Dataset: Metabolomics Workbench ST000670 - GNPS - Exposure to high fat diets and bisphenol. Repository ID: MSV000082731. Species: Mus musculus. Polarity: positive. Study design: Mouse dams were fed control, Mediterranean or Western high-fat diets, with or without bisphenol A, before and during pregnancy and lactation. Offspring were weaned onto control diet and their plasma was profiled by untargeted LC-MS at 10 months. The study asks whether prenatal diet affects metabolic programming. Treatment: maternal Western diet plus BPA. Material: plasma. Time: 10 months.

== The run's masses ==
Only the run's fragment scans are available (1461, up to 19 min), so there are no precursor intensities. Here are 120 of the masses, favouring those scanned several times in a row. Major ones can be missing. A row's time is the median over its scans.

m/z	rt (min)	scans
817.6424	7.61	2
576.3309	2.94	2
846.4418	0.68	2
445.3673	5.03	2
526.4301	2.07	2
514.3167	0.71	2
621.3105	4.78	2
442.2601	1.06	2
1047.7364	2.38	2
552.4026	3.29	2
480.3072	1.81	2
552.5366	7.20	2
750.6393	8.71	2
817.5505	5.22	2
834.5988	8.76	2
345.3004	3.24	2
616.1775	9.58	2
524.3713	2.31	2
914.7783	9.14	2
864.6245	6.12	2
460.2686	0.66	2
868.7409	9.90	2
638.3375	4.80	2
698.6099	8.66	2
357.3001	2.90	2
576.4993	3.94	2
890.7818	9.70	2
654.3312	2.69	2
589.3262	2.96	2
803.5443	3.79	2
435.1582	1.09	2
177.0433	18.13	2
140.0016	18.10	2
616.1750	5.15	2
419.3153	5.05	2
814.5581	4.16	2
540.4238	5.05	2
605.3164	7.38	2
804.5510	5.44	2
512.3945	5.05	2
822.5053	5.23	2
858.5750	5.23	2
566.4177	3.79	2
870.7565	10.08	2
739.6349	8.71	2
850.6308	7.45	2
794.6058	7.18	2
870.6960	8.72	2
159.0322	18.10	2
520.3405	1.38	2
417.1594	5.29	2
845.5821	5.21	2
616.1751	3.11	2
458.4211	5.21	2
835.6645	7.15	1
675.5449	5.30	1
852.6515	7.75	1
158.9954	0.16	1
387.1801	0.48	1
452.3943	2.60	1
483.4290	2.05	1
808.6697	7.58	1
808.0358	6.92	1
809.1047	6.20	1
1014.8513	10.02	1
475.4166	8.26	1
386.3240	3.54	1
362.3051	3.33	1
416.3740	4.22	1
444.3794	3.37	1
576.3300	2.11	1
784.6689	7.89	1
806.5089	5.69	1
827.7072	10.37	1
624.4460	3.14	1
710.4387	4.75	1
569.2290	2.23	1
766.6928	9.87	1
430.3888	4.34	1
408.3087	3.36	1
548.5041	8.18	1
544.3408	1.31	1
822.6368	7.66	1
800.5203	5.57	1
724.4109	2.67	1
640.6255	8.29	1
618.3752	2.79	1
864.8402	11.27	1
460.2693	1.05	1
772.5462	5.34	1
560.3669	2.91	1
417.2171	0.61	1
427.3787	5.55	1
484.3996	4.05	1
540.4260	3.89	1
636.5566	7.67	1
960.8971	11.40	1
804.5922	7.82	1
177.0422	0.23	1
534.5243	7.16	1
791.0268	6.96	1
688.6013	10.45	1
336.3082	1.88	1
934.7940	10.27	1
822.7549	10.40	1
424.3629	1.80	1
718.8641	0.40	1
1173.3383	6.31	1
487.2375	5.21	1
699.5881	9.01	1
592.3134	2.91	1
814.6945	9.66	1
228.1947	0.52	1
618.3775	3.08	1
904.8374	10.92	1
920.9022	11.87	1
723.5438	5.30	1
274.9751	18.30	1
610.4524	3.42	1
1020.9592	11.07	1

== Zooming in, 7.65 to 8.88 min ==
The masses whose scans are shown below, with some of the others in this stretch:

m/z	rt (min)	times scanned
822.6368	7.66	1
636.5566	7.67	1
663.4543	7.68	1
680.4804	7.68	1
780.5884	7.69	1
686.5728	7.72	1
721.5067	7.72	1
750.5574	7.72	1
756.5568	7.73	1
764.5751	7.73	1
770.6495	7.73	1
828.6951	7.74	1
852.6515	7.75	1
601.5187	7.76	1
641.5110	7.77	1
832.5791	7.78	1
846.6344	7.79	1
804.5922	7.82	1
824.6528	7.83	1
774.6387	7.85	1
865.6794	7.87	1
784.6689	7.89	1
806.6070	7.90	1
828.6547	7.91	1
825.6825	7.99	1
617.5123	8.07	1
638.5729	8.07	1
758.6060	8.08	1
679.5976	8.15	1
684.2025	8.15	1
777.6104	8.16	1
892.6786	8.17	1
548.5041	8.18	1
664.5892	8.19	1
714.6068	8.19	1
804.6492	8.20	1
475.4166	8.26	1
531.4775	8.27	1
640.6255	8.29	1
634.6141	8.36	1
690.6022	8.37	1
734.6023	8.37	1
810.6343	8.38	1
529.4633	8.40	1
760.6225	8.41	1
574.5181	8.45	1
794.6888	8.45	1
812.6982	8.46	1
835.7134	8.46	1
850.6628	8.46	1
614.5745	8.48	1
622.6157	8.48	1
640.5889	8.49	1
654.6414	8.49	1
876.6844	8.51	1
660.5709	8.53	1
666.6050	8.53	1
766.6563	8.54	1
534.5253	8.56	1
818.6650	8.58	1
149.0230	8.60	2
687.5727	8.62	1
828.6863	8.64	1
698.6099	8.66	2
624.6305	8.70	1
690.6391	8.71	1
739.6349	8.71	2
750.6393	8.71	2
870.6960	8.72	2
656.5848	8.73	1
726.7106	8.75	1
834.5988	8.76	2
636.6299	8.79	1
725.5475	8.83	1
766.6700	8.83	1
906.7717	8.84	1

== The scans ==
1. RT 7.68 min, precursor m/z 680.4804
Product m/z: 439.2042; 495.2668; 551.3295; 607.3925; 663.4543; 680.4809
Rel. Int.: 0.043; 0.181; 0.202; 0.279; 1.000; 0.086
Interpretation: [M+NH4]+ of C42H63O4P, probably Tris(2,4-di-tert-butylphenyl)phosphate, CC(C)(C)c1ccc(OP(=O)(Oc2ccc(C(C)(C)C)cc2C(C)(C)C)Oc2ccc(C(C)(C)C)cc2C(C)(C)C)c(C(C)(C)C)c1. Likely class: Organic phosphoric acids and derivatives.
Peaks: 439.2042 C26H32O4P+ | 495.2668 C30H40O4P+ | 551.3295 C34H48O4P+ | 607.3925 C38H56O4P+ | 663.4543 C42H64O4P+ | 680.4809 C42H67NO4P+ precursor
Candidates for C42H63O4P [M+NH4]+, with the chance of each: Tris(2,4-di-tert-butylphenyl)phosphate, CC(C)(C)c1ccc(OP(=O)(Oc2ccc(C(C)(C)C)cc2C(C)(C)C)Oc2ccc(C(C)(C)C)cc2C(C)(C)C)c(C(C)(C)C)c1 (0.73) | tris(3,5-ditert-butylphenyl) phosphate, CC(C)(C)c1cc(OP(=O)(Oc2cc(C(C)(C)C)cc(C(C)(C)C)c2)Oc2cc(C(C)(C)C)cc(C(C)(C)C)c2)cc(C(C)(C)C)c1 (0.04) | none of these (0.23)

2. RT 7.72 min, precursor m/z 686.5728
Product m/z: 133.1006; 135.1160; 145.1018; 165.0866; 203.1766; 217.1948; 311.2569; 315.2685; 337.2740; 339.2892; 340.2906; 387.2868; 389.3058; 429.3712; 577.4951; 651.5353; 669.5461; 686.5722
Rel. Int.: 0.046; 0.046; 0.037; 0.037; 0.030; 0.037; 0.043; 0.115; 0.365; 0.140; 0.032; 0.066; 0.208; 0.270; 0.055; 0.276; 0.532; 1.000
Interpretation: diacylglycerol; DG 40:6; C43H72O5; [M+NH4]+. Sum composition; the individual chains are not resolved.
Peaks: 133.1006 C10H13+ | 135.1160 C10H15+ | 145.1018 C11H13+ | 217.1948 C16H25+ | 311.2569 C19H35O3+ | 315.2685 C22H35O+ | 337.2740 C21H37O3+ | 339.2892 C21H39O3+ | 389.3058 C25H41O3+ | 429.3712 C29H49O2+ | 577.4951 C40H65O2+ | 651.5353 C43H71O4+ | 669.5461 C43H73O5+ | 686.5722 C43H76NO5+ precursor

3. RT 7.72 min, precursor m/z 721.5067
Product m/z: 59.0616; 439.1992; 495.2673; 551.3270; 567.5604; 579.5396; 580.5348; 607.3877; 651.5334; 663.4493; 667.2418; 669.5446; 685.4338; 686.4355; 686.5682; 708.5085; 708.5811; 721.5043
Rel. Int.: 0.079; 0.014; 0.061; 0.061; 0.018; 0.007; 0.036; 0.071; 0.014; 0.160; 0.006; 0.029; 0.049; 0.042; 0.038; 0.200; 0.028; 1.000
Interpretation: Best ion formula, uncertain: C44H70N2O4P+. This ion alone may not settle the call.

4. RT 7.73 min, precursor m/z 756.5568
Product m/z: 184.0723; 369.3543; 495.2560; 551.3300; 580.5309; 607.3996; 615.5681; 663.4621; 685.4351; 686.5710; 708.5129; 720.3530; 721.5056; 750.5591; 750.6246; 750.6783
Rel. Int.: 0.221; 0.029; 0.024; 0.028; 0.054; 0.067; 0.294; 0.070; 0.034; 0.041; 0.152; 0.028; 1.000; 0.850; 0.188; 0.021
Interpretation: Best ion formula, uncertain: C42H79NO8P+.

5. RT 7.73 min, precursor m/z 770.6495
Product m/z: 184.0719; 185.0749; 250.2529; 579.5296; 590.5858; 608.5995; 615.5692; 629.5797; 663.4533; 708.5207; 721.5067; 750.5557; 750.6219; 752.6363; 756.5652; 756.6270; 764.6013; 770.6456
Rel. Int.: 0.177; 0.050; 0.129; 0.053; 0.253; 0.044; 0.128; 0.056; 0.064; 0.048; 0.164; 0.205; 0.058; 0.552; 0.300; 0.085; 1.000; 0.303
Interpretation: Ion formula C45H88NO8+; adduct and structure open. This scan alone may not settle the call.

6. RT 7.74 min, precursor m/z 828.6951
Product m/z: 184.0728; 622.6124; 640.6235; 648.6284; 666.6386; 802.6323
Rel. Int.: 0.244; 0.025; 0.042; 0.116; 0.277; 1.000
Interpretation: Best ion formula, uncertain: C48H94NO9+. This scan alone may not settle the call.

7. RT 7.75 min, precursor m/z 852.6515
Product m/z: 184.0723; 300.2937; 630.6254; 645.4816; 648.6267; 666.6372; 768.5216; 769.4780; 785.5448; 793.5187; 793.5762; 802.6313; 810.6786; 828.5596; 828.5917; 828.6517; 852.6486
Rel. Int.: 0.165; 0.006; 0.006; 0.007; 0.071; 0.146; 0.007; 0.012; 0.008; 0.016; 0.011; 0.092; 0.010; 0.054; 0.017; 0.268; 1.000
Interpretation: Best ion formula, uncertain: C49H91NO8P+.
Peaks: 184.0723 C5H15NO4P+ | 648.6267 C42H82NO3+ | 666.6372 C42H84NO4+ | 793.5762 C46H82O8P+ | 802.6313 C45H89NO8P+ | 852.6486 C49H91NO8P+ precursor

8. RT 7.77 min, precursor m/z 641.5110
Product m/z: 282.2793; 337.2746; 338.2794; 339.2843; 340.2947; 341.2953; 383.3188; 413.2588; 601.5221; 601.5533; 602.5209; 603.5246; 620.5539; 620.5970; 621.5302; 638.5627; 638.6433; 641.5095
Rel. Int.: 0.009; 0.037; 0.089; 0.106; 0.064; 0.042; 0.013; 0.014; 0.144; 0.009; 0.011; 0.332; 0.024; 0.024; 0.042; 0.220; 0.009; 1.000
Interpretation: Best ion formula, uncertain: C39H70NaO5+. This scan alone may not settle the call.

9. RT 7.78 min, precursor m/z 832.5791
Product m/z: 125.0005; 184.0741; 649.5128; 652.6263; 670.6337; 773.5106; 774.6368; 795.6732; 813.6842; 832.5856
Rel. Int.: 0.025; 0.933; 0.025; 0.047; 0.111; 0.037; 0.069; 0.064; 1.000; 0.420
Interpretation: Best ion formula, uncertain: C46H84NNaO8P+. This scan alone may not settle the call.

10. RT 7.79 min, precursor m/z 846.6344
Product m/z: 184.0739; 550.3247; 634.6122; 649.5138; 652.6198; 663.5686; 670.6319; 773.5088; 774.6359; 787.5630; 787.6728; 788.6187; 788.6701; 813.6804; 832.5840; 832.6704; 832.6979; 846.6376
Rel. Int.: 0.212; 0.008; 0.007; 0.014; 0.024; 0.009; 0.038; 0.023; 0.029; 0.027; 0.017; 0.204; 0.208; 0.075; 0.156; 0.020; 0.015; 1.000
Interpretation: Best ion formula, uncertain: C48H90NNaO7P+. This scan alone may not settle the call.

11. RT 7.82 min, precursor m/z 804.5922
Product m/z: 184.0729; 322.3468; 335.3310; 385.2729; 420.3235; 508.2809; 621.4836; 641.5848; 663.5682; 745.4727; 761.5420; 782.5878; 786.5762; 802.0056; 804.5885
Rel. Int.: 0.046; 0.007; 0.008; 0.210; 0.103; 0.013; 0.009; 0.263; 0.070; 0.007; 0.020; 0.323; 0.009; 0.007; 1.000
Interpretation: Best ion formula, uncertain: C45H84NNaO7P+. Likely class: Glycerophospholipids.
Peaks: 508.2809 C25H44NNaO6P+ | 663.5682 C43H76NaO3+ | 761.5420 C43H79NaO7P+ | 804.5885 C45H84NNaO7P+ precursor

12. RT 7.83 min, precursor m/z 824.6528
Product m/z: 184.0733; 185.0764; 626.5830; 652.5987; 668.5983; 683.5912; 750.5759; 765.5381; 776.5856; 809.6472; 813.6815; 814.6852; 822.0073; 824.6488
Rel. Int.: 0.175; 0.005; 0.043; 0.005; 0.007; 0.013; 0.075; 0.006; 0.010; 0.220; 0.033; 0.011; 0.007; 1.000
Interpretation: Level 3: PC O-40:4 | C48H90NO7P | [M+H]+.
Peaks: 184.0733 C5H15NO4P+ | 750.5759 C44H81NO6P+ | 824.6488 C48H91NO7P+ precursor

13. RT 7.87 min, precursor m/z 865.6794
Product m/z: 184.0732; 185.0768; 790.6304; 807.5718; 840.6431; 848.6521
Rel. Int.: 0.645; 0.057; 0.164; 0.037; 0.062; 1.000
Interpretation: Best ion formula, uncertain: C50H94N2O7P+.
Peaks: 184.0732 C5H15NO4P+ | 790.6304 C47H87N2O5P+• | 848.6521 C50H91NO7P+

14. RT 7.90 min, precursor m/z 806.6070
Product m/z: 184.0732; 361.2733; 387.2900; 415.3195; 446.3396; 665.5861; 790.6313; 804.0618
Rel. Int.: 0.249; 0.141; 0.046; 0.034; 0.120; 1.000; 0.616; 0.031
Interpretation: Ion formula C47H85NO7P+; adduct and structure open.
Peaks: 184.0732 C5H15NO4P+ | 361.2733 C23H37O3+ | 387.2900 C25H39O3+ | 446.3396 C24H49NO4P+ | 665.5861 C45H77O3+

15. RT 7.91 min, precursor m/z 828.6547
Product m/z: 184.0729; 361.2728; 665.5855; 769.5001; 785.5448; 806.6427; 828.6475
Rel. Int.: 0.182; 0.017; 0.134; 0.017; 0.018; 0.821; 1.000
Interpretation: Best ion formula, uncertain: C47H91NO8P+. This scan alone may not settle the call.

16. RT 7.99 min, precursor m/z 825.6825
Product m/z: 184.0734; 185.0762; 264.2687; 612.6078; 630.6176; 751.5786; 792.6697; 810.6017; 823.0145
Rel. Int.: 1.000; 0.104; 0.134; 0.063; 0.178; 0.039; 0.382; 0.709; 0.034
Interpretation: The ion is best explained as C48H94N2O6P+.
Peaks: 184.0734 C5H15NO4P+ | 264.2687 C18H34N+ | 612.6078 C42H78NO+ | 630.6176 C42H80NO2+

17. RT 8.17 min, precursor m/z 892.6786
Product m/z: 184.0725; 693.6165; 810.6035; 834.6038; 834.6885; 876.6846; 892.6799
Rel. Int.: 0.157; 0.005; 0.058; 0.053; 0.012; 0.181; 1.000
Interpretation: Level 3: PC 44:5 | C52H94NO8P | [M+H]+. Sum composition; the individual chains are not resolved.
Peaks: 184.0725 C5H15NO4P+ | 810.6035 C46H85NO8P+ | 834.6038 C48H85NO8P+ | 892.6799 C52H95NO8P+ precursor

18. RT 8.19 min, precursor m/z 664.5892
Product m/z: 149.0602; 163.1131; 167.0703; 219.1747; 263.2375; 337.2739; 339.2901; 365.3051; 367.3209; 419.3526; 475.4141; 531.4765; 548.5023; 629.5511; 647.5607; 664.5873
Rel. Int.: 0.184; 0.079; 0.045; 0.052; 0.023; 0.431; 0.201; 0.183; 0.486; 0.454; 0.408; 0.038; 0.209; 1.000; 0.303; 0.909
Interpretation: Ion formula C41H78NO5+; adduct and structure open. Likely class: Glycerolipids.
Peaks: 149.0602 C9H9O2+ | 167.0703 C9H11O3+ | 219.1747 C15H23O+ | 337.2739 C21H37O3+ | 339.2901 C21H39O3+ | 365.3051 C23H41O3+ | 367.3209 C23H43O3+ | 419.3526 C27H47O3+ | 475.4141 C31H55O3+ | 548.5023 C35H66NO3+ | 629.5511 C41H73O4+ | 647.5607 C41H75O5+ | 664.5873 C41H78NO5+ precursor

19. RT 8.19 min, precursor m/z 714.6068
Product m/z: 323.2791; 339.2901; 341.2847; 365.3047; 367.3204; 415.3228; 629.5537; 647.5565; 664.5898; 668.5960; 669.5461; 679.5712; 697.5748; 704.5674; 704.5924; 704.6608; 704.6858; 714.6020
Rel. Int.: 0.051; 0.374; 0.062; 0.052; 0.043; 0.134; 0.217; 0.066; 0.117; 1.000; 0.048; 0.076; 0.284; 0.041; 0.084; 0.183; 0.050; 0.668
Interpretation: Best ion formula, uncertain: C45H80NO5+. Likely class: Glycerolipids.
Peaks: 339.2901 C21H39O3+ | 341.2847 C24H37O+ | 365.3047 C23H41O3+ | 367.3204 C23H43O3+ | 415.3228 C27H43O3+ | 664.5898 C41H78NO5+ | 668.5960 C44H78NO3+ | 669.5461 C43H73O5+ | 697.5748 C45H77O5+ | 714.6020 C45H80NO5+ precursor

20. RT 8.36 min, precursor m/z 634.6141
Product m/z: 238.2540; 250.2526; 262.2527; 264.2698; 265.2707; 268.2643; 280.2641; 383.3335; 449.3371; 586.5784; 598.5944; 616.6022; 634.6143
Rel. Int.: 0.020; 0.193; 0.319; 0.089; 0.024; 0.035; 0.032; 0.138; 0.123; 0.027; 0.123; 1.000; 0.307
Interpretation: Ion formula C41H80NO3+; adduct and structure open.
Peaks: 250.2526 C17H32N+ | 262.2527 C18H32N+ | 264.2698 C18H34N+ | 598.5944 C41H76NO+ | 616.6022 C41H78NO2+ | 634.6143 C41H80NO3+ precursor

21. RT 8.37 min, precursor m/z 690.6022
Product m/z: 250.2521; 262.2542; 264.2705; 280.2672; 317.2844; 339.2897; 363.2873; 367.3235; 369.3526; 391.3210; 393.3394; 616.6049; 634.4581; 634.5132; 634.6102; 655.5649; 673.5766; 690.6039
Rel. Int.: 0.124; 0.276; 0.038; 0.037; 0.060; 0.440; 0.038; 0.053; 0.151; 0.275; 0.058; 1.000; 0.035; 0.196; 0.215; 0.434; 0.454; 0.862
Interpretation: Best ion formula, uncertain: C43H80NO5+. Likely class: Glycerolipids.
Peaks: 250.2521 C17H32N+ | 262.2542 C18H32N+ | 317.2844 C22H37O+ | 339.2897 C21H39O3+ | 369.3526 C27H45+ | 391.3210 C25H43O3+ | 616.6049 C41H78NO2+ | 634.6102 C41H80NO3+ | 655.5649 C43H75O4+ | 673.5766 C43H77O5+ | 690.6039 C43H80NO5+ precursor

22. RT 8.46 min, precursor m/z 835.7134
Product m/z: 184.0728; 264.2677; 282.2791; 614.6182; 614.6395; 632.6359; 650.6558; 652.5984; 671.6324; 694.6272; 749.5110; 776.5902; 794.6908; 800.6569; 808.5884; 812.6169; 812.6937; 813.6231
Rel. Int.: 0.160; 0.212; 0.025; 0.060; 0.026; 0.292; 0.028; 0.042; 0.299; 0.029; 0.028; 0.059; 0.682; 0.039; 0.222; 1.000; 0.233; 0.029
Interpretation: Best ion formula, uncertain: C50H95N2O7+. This ion alone may not settle the call.
Peaks: 264.2677 C18H34N+ | 632.6359 C42H82NO2+ | 794.6908 C48H92NO7+

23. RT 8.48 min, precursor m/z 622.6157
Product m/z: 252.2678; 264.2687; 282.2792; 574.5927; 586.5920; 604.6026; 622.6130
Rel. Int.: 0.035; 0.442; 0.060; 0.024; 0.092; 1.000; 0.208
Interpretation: ceramide; Cer 18:1;O2/22:0; C40H79NO3; [M+H]+. Double-bond positions are not determined.
Peaks: 264.2687 C18H34N+ | 282.2792 C18H36NO+ | 586.5920 C40H76NO+ | 604.6026 C40H78NO2+ | 622.6130 C40H80NO3+ precursor

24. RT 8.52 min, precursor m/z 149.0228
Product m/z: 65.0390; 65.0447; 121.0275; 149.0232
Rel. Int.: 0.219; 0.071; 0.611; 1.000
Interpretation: Ion formula C8H5O3+; adduct and structure open. Possibly formed in the source.
Peaks: 65.0390 C5H5+ | 121.0275 C7H5O2+ | 149.0232 C8H5O3+ precursor

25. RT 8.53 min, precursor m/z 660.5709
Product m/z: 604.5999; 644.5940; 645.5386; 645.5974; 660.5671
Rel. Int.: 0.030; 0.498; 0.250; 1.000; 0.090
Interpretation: Elutes with scan 23, and together they fit one molecule, C40H79NO3, as [M+H]+ there and [M+K]+ here. The ion is then C40H79KNO3+.

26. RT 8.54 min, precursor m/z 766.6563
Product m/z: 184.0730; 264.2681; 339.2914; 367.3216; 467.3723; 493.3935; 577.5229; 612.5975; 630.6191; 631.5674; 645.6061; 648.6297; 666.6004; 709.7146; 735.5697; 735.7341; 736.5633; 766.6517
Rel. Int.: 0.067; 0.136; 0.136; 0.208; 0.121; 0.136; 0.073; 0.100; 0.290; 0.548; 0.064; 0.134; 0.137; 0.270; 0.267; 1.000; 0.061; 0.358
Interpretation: Best ion formula, uncertain: C46H88NO7+. This spectrum alone may not be enough to confirm it.

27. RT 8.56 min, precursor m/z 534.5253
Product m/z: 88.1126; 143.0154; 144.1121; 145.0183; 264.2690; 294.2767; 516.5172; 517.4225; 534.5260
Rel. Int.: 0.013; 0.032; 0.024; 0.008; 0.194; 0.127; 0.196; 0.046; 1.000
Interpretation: ceramide; Cer 18:1;O2/17:0; C35H69NO3; [M+H-H2O]+. Double-bond positions are not determined.
Peaks: 88.1126 C5H14N+ | 264.2690 C18H34N+ | 516.5172 C35H66NO+ | 534.5260 C35H68NO2+ precursor

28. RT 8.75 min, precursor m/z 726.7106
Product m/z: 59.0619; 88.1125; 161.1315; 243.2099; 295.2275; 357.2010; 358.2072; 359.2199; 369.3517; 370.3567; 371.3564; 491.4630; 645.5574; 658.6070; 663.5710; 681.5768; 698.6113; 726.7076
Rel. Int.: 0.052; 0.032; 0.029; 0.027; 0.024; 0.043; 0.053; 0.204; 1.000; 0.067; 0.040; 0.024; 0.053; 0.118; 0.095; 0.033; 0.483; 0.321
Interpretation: cholesteryl ester; CE 22:0; C49H88O2; [M+NH4]+. The spectrum gives chain length, not branching or attachment site.
Peaks: 369.3517 C27H45+ | 726.7076 C49H92NO2+ precursor

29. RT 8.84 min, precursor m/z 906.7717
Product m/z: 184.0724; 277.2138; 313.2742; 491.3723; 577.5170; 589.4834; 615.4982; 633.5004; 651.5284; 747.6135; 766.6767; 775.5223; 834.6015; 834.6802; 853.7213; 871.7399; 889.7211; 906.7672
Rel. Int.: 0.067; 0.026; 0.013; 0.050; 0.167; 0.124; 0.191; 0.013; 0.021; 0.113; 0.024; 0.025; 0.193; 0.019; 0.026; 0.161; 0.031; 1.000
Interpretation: No confident formula. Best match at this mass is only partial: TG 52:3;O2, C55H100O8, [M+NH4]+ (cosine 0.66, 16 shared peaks).

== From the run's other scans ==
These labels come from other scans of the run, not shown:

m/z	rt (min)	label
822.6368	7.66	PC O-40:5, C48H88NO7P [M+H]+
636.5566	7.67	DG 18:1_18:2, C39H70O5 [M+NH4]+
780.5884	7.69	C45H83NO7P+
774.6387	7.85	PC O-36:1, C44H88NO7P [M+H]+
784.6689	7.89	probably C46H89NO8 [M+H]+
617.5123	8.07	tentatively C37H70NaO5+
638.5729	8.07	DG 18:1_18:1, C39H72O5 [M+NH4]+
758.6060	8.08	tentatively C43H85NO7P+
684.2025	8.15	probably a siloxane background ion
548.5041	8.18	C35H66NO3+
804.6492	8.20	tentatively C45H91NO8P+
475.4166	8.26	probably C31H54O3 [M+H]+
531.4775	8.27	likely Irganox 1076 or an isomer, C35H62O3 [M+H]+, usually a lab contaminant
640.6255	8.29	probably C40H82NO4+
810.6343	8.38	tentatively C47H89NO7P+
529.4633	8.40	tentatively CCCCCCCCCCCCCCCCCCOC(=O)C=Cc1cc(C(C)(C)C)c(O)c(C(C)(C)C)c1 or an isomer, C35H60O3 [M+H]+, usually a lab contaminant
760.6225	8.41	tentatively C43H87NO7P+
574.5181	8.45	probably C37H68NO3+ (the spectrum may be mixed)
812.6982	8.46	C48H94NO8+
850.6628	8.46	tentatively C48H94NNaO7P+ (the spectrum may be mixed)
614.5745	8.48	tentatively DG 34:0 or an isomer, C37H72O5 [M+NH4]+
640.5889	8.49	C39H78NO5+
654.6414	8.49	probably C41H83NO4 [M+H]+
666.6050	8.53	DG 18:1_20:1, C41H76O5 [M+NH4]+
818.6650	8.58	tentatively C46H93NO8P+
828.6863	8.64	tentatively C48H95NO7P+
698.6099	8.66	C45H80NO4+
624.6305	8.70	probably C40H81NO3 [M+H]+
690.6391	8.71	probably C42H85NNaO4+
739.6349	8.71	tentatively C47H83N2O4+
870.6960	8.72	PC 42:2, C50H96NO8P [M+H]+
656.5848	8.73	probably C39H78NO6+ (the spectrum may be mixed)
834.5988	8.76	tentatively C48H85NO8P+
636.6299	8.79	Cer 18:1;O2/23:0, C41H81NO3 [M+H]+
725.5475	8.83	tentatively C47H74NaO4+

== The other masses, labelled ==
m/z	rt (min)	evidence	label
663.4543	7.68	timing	probably [M+H]+ of the molecule that gives 680.4804 (likely Tris(2,4-di-tert-butylphenyl)phosphate), usually a lab contaminant
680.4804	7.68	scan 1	likely Tris(2,4-di-tert-butylphenyl)phosphate, C42H63O4P [M+NH4]+, usually a lab contaminant
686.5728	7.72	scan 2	DG 40:6, C43H72O5 [M+NH4]+
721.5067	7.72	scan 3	tentatively C44H70N2O4P+
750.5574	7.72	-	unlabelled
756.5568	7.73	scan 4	tentatively C42H79NO8P+
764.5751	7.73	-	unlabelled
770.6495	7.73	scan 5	probably C45H88NO8+
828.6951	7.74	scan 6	tentatively C48H94NO9+
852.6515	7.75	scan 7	tentatively C49H91NO8P+
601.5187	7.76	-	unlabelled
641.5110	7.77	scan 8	tentatively C39H70NaO5+
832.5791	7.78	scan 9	tentatively C46H84NNaO8P+
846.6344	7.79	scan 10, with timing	probably [M+Na]+ of the molecule that gives 824.6528 (PC O-40:4)
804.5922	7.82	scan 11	tentatively C45H84NNaO7P+
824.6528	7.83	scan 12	PC O-40:4, C48H90NO7P [M+H]+
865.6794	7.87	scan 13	tentatively C50H94N2O7P+
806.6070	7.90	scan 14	C47H85NO7P+
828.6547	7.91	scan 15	tentatively C47H91NO8P+
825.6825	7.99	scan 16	C48H94N2O6P+
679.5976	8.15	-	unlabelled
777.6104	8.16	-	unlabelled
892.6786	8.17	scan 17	PC 44:5, C52H94NO8P [M+H]+
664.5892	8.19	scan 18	C41H78NO5+
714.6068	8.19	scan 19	tentatively C45H80NO5+
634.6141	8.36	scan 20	C41H80NO3+
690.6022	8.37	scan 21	tentatively C43H80NO5+
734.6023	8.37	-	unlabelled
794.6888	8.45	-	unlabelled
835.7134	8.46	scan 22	tentatively C50H95N2O7+
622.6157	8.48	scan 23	Cer 18:1;O2/22:0, C40H79NO3 [M+H]+
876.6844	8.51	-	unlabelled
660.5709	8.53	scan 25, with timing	probably [M+K]+ of the molecule that gives 622.6157 (Cer 18:1;O2/22:0)
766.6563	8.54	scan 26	tentatively C46H88NO7+
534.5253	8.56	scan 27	Cer 18:1;O2/17:0, C35H69NO3 [M+H-H2O]+
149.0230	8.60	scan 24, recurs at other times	C8H5O3+ (perhaps background, or a peak's tail)
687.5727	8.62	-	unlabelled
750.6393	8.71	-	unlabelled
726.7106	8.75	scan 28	CE 22:0, C49H88O2 [M+NH4]+
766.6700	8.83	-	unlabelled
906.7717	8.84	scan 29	unlabelled

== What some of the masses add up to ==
- At 7.68 min, 2 masses probably come from one molecule, likely Tris(2,4-di-tert-butylphenyl)phosphate (C42H63O4P), usually a lab contaminant: 680.4804 [M+NH4]+ and 663.4543 [M+H]+.
- At 7.83 min, 2 masses probably come from one molecule, PC O-40:4 (C48H90NO7P): 824.6528 [M+H]+ and 846.6344 [M+Na]+.
- At 8.48 min, 2 masses probably come from one molecule, Cer 18:1;O2/22:0 (C40H79NO3): 622.6157 [M+H]+ and 660.5709 [M+K]+.